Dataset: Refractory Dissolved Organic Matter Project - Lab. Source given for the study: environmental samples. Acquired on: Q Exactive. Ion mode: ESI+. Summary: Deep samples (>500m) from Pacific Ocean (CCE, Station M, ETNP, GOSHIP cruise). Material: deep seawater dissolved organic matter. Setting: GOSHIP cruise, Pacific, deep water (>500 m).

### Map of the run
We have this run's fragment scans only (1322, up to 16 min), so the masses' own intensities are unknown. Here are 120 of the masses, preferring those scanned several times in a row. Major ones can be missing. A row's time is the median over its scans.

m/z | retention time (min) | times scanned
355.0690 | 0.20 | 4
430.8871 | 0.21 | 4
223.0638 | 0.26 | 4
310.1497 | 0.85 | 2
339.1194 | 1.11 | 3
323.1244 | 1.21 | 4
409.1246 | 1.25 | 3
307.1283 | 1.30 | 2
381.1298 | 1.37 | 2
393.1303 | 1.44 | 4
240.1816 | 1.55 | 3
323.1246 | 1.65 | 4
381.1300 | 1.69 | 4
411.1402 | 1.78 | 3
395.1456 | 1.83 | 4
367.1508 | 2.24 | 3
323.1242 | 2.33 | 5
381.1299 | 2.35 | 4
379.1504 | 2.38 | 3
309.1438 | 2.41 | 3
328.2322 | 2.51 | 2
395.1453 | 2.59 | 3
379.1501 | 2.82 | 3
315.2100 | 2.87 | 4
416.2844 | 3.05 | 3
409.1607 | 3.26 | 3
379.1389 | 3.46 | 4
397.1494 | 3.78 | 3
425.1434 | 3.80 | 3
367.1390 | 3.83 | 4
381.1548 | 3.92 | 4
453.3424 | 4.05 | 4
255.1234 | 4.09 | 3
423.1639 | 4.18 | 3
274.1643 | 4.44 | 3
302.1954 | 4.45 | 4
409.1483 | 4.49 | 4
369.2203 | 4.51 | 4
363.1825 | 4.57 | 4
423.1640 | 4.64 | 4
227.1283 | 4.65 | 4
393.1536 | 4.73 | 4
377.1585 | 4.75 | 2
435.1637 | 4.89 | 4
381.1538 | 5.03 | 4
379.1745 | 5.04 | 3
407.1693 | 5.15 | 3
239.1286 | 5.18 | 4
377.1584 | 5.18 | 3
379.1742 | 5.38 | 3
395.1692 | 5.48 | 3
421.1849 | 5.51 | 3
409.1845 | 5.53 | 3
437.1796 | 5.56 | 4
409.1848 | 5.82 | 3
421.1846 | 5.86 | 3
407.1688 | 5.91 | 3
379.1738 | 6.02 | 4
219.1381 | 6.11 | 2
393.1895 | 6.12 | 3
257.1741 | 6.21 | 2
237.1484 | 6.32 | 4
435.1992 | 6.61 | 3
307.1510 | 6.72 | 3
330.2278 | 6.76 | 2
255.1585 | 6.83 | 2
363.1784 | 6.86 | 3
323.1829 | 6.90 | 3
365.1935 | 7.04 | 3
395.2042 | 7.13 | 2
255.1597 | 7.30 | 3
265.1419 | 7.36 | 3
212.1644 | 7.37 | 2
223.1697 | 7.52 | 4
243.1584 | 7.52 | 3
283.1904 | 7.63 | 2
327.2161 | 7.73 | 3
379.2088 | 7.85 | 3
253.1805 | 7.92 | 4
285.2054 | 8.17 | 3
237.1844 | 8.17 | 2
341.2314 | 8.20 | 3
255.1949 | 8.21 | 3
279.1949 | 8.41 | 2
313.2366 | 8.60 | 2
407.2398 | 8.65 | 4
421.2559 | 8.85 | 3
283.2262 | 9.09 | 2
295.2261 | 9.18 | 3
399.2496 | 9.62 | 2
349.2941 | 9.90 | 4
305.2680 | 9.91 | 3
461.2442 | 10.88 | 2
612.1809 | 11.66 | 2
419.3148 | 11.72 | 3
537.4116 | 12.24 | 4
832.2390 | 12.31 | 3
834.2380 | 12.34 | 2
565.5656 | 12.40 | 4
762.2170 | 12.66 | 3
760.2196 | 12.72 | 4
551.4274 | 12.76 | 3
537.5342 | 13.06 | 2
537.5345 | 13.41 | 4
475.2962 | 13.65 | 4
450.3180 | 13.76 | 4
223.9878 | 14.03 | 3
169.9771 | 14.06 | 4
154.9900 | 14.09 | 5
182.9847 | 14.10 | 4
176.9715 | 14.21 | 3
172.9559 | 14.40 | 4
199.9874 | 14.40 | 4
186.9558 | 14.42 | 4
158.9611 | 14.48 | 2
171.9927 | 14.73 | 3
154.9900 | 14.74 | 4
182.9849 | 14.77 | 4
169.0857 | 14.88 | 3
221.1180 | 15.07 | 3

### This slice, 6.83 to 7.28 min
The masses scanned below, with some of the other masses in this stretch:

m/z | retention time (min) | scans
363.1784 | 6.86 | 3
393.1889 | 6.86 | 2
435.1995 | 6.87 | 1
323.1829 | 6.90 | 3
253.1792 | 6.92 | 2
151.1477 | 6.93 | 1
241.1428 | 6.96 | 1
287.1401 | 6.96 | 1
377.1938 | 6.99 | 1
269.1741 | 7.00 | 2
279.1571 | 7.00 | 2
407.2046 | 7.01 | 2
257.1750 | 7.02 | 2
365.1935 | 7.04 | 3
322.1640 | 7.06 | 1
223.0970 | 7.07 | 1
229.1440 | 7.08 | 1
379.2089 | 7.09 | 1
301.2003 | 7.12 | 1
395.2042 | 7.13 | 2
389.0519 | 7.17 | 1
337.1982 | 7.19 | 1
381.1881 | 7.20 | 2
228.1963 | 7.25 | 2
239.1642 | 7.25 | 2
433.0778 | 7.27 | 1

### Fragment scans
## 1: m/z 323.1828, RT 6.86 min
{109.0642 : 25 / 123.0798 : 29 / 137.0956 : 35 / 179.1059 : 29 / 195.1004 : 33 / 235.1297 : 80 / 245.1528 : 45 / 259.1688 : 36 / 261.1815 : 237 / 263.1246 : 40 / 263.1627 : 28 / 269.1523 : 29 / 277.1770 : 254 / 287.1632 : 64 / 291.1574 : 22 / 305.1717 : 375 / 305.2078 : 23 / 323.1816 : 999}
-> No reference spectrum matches. Ranked ion formulas (unconfirmed): C16H28NaO5+ 0.41. Losses from the precursor: H2O to 305.1717, CH2O2 to 277.1770. By mass alone: 137.0956 C9H13O+, 123.0798 C8H11O+, 109.0642 C7H9O+.

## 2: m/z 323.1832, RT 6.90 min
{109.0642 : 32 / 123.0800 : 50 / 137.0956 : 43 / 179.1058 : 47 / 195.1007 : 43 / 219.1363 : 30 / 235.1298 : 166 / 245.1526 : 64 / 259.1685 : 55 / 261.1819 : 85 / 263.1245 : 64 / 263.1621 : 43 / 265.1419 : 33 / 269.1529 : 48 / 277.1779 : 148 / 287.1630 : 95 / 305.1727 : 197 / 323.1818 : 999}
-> Tentative composition C16H28NaO5+. A better scan would help confirm this.
Assigned peaks:
- 323.1818 precursor
- 263.1621 C16H23O3+
- 263.1245 C13H20NaO4+ (loss of C3H8O)
- 261.1819 C15H26NaO2+ (loss of CH2O3)
- 245.1526 C16H21O2+
- 235.1298 C12H20NaO3+ (loss of C4H8O2)
- 219.1363 C14H19O2+
- 195.1007 C11H15O3+
- 179.1058 C11H15O2+
- 137.0956 C9H13O+ (loss of C7H15NaO4)
- 123.0800 C8H11O+
- 109.0642 C7H9O+

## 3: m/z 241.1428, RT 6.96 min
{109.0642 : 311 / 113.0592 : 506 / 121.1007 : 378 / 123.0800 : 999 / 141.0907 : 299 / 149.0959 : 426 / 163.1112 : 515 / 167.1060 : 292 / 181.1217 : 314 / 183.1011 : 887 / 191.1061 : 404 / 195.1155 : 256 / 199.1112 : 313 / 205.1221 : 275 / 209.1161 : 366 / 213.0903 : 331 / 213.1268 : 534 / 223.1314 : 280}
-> C13H21O4+; most likely C13H20O4 as [M+H]+. No structure assigned.
Assigned peaks:
- 223.1314 C13H19O3+ (loss of H2O)
- 209.1161 C12H17O3+ (loss of CH4O)
- 205.1221 C13H17O2+ (loss of 2 H2O)
- 191.1061 C12H15O2+
- 183.1011 C10H15O3+ (loss of C3H6O)
- 181.1217 C11H17O2+ (loss of C2H4O2)
- 167.1060 C10H15O2+ (loss of C3H6O2)
- 163.1112 C11H15O+ (loss of C2H6O3)
- 149.0959 C10H13O+ (loss of C3H8O3)
- 141.0907 C8H13O2+ (loss of C5H8O2)
- 123.0800 C8H11O+ (loss of C5H10O3)
- 121.1007 C9H13+ (loss of C4H8O4)
- 113.0592 C6H9O2+ (loss of C7H12O2)
- 109.0642 C7H9O+ (loss of C6H12O3)

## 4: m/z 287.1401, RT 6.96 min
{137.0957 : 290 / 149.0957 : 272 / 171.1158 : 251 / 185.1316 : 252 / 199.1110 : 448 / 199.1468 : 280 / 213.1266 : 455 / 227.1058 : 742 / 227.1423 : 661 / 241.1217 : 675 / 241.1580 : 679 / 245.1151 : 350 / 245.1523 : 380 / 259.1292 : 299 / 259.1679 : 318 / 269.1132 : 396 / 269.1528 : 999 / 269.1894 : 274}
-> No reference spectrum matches. No confident formula. By mass alone: 171.1158 C13H15+, 149.0957 C10H13O+, 137.0957 C9H13O+.

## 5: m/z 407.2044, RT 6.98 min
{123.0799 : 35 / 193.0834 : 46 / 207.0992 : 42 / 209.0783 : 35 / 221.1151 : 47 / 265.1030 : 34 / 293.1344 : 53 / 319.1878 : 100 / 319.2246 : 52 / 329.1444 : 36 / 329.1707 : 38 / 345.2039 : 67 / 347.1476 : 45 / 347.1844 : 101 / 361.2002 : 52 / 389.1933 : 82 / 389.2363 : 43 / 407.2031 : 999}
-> Tentative composition C22H31O7+.

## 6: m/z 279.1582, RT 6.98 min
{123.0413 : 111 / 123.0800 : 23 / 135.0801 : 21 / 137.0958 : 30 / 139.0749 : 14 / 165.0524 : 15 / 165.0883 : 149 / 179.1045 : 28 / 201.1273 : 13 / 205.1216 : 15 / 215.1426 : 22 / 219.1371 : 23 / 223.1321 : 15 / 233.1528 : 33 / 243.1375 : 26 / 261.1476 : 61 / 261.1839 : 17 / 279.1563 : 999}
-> Tentative composition C16H23O4+.

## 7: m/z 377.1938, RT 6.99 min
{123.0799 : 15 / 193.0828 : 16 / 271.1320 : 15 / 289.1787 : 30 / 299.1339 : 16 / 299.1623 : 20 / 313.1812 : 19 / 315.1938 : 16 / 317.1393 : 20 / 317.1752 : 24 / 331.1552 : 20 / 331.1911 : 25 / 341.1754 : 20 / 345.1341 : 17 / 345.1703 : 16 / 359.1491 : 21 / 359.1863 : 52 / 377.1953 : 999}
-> Tentative composition C21H29O6+. A better scan would help confirm this.

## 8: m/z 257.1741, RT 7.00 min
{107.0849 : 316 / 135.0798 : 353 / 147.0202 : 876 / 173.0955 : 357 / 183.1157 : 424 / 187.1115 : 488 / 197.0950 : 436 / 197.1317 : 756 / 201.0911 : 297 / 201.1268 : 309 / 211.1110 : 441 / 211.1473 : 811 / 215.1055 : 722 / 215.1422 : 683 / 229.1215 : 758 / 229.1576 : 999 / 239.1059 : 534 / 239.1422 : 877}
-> Tentative composition C14H25O4+. Another ion of the same compound would help confirm this.

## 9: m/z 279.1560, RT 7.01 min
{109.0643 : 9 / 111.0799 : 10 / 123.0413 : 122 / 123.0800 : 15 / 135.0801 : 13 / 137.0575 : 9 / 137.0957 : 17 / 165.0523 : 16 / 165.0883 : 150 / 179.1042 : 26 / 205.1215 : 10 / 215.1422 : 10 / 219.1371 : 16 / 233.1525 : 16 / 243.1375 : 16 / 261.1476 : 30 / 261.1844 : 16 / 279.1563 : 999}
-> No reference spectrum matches. Ranked ion formulas (unconfirmed): C14H24NaO4+ 0.17. By mass alone: 137.0957 C9H13O+, 123.0800 C8H11O+, 111.0799 C7H11O+, 109.0643 C7H9O+.

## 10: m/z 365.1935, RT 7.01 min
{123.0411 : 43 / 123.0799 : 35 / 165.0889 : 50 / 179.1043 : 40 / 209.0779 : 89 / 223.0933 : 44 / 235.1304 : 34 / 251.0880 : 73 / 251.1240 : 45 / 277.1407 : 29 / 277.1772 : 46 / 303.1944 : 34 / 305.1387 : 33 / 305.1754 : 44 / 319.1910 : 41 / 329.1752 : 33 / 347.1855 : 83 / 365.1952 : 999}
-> Tentative composition C20H29O6+. A better scan would help confirm this.

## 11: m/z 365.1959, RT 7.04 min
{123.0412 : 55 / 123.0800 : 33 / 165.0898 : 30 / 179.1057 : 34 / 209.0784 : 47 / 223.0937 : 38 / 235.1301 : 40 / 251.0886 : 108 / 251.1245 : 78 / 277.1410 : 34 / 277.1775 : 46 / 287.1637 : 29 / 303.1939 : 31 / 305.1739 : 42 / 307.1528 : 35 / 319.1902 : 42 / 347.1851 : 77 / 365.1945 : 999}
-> Tentative composition C20H29O6+. A better scan would help confirm this.

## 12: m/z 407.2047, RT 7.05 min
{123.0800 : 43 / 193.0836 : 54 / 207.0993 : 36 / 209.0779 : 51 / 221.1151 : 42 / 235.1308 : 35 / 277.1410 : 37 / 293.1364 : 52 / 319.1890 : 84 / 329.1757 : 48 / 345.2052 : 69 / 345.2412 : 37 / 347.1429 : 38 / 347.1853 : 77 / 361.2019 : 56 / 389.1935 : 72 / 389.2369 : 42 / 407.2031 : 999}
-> Tentative composition C22H31O7+.

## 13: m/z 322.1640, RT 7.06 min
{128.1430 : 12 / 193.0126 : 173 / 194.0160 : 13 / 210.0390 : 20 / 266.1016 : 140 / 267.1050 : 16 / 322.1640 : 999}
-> C17H24NO5+; most likely C17H23NO5 as [M+H]+. No structure assigned.
Assigned peaks:
- 322.1640 precursor
- 266.1016 C13H16NO5+ (loss of C4H8)
- 210.0390 C9H8NO5+ (loss of C8H16)
- 193.0126 C9H5O5+ (loss of C8H19N)
- 128.1430 C8H18N+ (loss of C9H6O5)
Structure candidates for C17H23NO5 [M+H]+, most likely first:
- CCCCN(CCCC)C(=O)c1cc(C(=O)O)cc(C(=O)O)c1 (in silico): 0.16
- something else: 0.84

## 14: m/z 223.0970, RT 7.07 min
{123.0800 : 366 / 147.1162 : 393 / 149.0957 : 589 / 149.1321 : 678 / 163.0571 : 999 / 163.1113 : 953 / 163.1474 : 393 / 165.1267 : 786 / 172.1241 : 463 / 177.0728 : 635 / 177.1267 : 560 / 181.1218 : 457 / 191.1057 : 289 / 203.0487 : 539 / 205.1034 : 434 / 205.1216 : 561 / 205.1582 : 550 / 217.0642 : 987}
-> Tentative composition C12H15O4+.

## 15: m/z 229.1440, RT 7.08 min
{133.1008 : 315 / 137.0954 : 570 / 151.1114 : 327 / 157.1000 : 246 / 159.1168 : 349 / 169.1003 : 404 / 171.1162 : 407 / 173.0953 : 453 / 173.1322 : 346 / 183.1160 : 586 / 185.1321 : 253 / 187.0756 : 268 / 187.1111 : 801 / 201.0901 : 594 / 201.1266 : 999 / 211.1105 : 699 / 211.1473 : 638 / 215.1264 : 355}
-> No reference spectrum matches. No confident formula. By mass alone: 173.1322 C13H17+, 171.1162 C13H15+, 169.1003 C13H13+, 157.1000 C12H13+, 151.1114 C10H15O+, 137.0954 C9H13O+.

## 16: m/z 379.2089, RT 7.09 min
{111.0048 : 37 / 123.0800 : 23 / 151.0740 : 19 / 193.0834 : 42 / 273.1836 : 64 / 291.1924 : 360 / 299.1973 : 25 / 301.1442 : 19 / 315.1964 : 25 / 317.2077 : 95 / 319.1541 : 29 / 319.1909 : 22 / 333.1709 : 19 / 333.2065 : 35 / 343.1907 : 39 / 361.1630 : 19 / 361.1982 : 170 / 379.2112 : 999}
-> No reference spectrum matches. No confident formula. Losses from the precursor: H2O to 361.1982. By mass alone: 123.0800 C8H11O+.

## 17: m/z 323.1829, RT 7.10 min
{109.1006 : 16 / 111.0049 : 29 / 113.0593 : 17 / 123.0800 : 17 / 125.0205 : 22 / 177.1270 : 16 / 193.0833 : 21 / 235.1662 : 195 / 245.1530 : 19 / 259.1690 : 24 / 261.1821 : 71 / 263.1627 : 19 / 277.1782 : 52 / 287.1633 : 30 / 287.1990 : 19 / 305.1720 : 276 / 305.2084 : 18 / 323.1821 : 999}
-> C16H28NaO5+; most likely C16H28O5 as [M+Na]+. No structure assigned.
Assigned peaks:
- 323.1821 precursor
- 305.1720 C16H26NaO4+ (loss of H2O)
- 263.1627 C16H23O3+
- 261.1821 C15H26NaO2+ (loss of CH2O3)
- 245.1530 C16H21O2+
- 235.1662 C13H24NaO2+ (loss of C3H4O3)
- 193.0833 C9H14NaO3+ (loss of C7H14O2)
- 177.1270 C12H17O+
- 125.0205 C4H6NaO3+ (loss of C12H22O2)
- 123.0800 C8H11O+
- 113.0593 C6H9O2+
- 111.0049 C3H4NaO3+
- 109.1006 C8H13+

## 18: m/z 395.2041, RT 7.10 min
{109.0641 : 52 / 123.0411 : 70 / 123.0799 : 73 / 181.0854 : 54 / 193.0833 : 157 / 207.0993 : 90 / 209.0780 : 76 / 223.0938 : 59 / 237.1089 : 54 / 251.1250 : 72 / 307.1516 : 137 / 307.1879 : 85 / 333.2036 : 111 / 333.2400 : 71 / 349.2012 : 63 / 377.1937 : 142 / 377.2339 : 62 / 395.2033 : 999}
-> Tentative composition C21H31O7+.
Assigned peaks:
- 395.2033 precursor
- 377.1937 C21H29O6+ (loss of H2O)
- 333.2036 C20H29O4+ (loss of CH2O3)
- 181.0854 C10H13O3+
- 123.0799 C8H11O+
- 109.0641 C7H9O+

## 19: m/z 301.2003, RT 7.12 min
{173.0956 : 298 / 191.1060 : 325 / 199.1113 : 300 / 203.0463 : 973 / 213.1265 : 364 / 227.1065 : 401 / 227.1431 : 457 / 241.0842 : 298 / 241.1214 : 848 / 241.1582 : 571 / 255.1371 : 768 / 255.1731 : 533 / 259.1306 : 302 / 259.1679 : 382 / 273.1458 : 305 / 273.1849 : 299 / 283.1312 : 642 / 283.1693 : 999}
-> Composition C16H29O5+; not identified further. Another ion of the same compound would help confirm this.

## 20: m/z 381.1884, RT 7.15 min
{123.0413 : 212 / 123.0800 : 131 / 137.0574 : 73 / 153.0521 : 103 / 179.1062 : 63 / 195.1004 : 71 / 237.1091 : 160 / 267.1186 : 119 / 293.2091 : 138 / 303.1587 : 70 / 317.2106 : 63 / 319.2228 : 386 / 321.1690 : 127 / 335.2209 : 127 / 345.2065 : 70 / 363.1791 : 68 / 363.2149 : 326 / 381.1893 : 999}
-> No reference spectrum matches. No confident formula. By mass alone: 123.0800 C8H11O+.

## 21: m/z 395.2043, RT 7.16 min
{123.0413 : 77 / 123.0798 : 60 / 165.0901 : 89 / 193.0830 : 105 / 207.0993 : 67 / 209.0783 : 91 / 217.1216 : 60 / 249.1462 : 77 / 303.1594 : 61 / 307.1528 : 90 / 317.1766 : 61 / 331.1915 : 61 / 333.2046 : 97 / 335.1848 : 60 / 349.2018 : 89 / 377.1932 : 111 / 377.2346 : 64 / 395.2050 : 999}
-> Tentative composition C21H31O7+.
Assigned peaks:
- 395.2050 precursor
- 377.1932 C21H29O6+ (loss of H2O)
- 335.1848 C19H27O5+ (loss of C2H4O2)
- 333.2046 C20H29O4+ (loss of CH2O3)
- 307.1528 C17H23O5+ (loss of C4H8O2)
- 217.1216 C14H17O2+ (loss of C7H14O5)
- 165.0901 C10H13O2+
- 123.0798 C8H11O+

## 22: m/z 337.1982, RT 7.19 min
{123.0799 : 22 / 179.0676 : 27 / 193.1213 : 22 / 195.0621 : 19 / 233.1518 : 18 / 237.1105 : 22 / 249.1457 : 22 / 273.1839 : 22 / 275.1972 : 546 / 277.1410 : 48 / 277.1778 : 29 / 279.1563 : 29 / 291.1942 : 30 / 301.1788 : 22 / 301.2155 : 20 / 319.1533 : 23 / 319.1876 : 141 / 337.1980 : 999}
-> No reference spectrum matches. Ranked ion formulas (unconfirmed): C17H30NaO5+ 0.23. Losses from the precursor: H2O to 319.1876.

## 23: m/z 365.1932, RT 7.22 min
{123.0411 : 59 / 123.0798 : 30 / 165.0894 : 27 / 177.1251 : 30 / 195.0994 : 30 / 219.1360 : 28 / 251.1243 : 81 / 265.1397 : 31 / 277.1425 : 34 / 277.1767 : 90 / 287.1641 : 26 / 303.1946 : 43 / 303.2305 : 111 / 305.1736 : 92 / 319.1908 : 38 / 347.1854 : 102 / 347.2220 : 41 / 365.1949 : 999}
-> Tentative composition C20H29O6+.

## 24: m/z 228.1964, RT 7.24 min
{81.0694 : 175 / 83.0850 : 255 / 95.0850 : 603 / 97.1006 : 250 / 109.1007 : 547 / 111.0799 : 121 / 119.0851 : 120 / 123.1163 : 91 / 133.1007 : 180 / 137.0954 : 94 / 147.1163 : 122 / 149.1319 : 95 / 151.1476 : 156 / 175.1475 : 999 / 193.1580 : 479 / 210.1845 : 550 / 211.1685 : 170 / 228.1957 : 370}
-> C13H26NO2+; most likely C13H25NO2 as [M+H]+. No structure assigned. Class: Fatty Acyls.
Assigned peaks:
- 228.1957 precursor
- 211.1685 C13H23O2+ (loss of NH3)
- 210.1845 C13H24NO+ (loss of H2O)
- 193.1580 C13H21O+ (loss of H2O + NH3)
- 175.1475 C13H19+ (loss of 2 H2O + NH3)
- 151.1476 C11H19+ (loss of C2H7NO2)
- 149.1319 C11H17+
- 147.1163 C11H15+
- 133.1007 C10H13+
- 123.1163 C9H15+ (loss of C4H11NO2)
- 119.0851 C9H11+
- 111.0799 C7H11O+ (loss of C6H15NO)
- 109.1007 C8H13+ (loss of C5H13NO2)
- 97.1006 C7H13+ (loss of C6H13NO2)
- 95.0850 C7H11+ (loss of C6H15NO2)
- 83.0850 C6H11+ (loss of C7H15NO2)
- 81.0694 C6H9+ (loss of C7H17NO2)
Structure candidates for C13H25NO2 [M+H]+, most likely first:
- 13-aminotridec-8-enoic acid, NCCCCC=CCCCCCCC(=O)O: 0.39
- something else: 0.61

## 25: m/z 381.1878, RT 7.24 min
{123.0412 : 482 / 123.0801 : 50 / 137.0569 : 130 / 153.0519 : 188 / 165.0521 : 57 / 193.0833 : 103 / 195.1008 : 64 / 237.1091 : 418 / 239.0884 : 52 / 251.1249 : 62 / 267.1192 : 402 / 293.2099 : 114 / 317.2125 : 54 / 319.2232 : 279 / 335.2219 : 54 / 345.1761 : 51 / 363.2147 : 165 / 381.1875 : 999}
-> Tentative composition C18H30NaO7+.
Assigned peaks:
- 381.1875 precursor
- 267.1192 C12H20NaO5+ (loss of C6H10O2)
- 251.1249 C12H20NaO4+ (loss of C6H10O3)
- 239.0884 C10H16NaO5+ (loss of C8H14O2)
- 237.1091 C11H18NaO4+ (loss of C7H12O3)
- 195.1008 C11H15O3+ (loss of C7H15NaO4)
- 193.0833 C9H14NaO3+ (loss of C9H16O4)
- 165.0521 C7H10NaO3+
- 153.0519 C6H10NaO3+
- 137.0569 C6H10NaO2+
- 123.0801 C8H11O+
- 123.0412 C5H8NaO2+

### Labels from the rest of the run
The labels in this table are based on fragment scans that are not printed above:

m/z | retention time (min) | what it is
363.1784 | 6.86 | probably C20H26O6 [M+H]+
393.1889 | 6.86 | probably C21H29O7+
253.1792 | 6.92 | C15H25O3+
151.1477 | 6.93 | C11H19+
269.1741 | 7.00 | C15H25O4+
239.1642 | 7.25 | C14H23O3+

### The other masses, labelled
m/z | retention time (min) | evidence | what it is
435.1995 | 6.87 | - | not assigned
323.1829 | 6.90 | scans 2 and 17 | probably C16H28O5 [M+Na]+
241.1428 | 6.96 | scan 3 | probably C13H20O4 [M+H]+
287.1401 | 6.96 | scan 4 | not assigned
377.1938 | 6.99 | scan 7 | tentatively C21H29O6+
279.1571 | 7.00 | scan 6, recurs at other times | tentatively C16H23O4+ (perhaps background, or a peak's tail)
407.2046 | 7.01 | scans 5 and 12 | tentatively C22H31O7+
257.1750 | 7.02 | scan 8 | tentatively C14H25O4+
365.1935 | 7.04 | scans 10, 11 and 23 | tentatively C20H29O6+
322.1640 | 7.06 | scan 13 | probably C17H23NO5 [M+H]+
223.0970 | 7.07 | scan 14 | tentatively C12H15O4+
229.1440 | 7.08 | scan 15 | not assigned
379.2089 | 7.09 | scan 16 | not assigned
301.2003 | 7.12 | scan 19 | probably C16H29O5+
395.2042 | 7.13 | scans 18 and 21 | tentatively C21H31O7+
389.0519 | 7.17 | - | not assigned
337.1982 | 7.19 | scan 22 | not assigned
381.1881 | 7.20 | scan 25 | tentatively C18H30NaO7+
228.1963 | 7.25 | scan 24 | probably C13H25NO2 [M+H]+
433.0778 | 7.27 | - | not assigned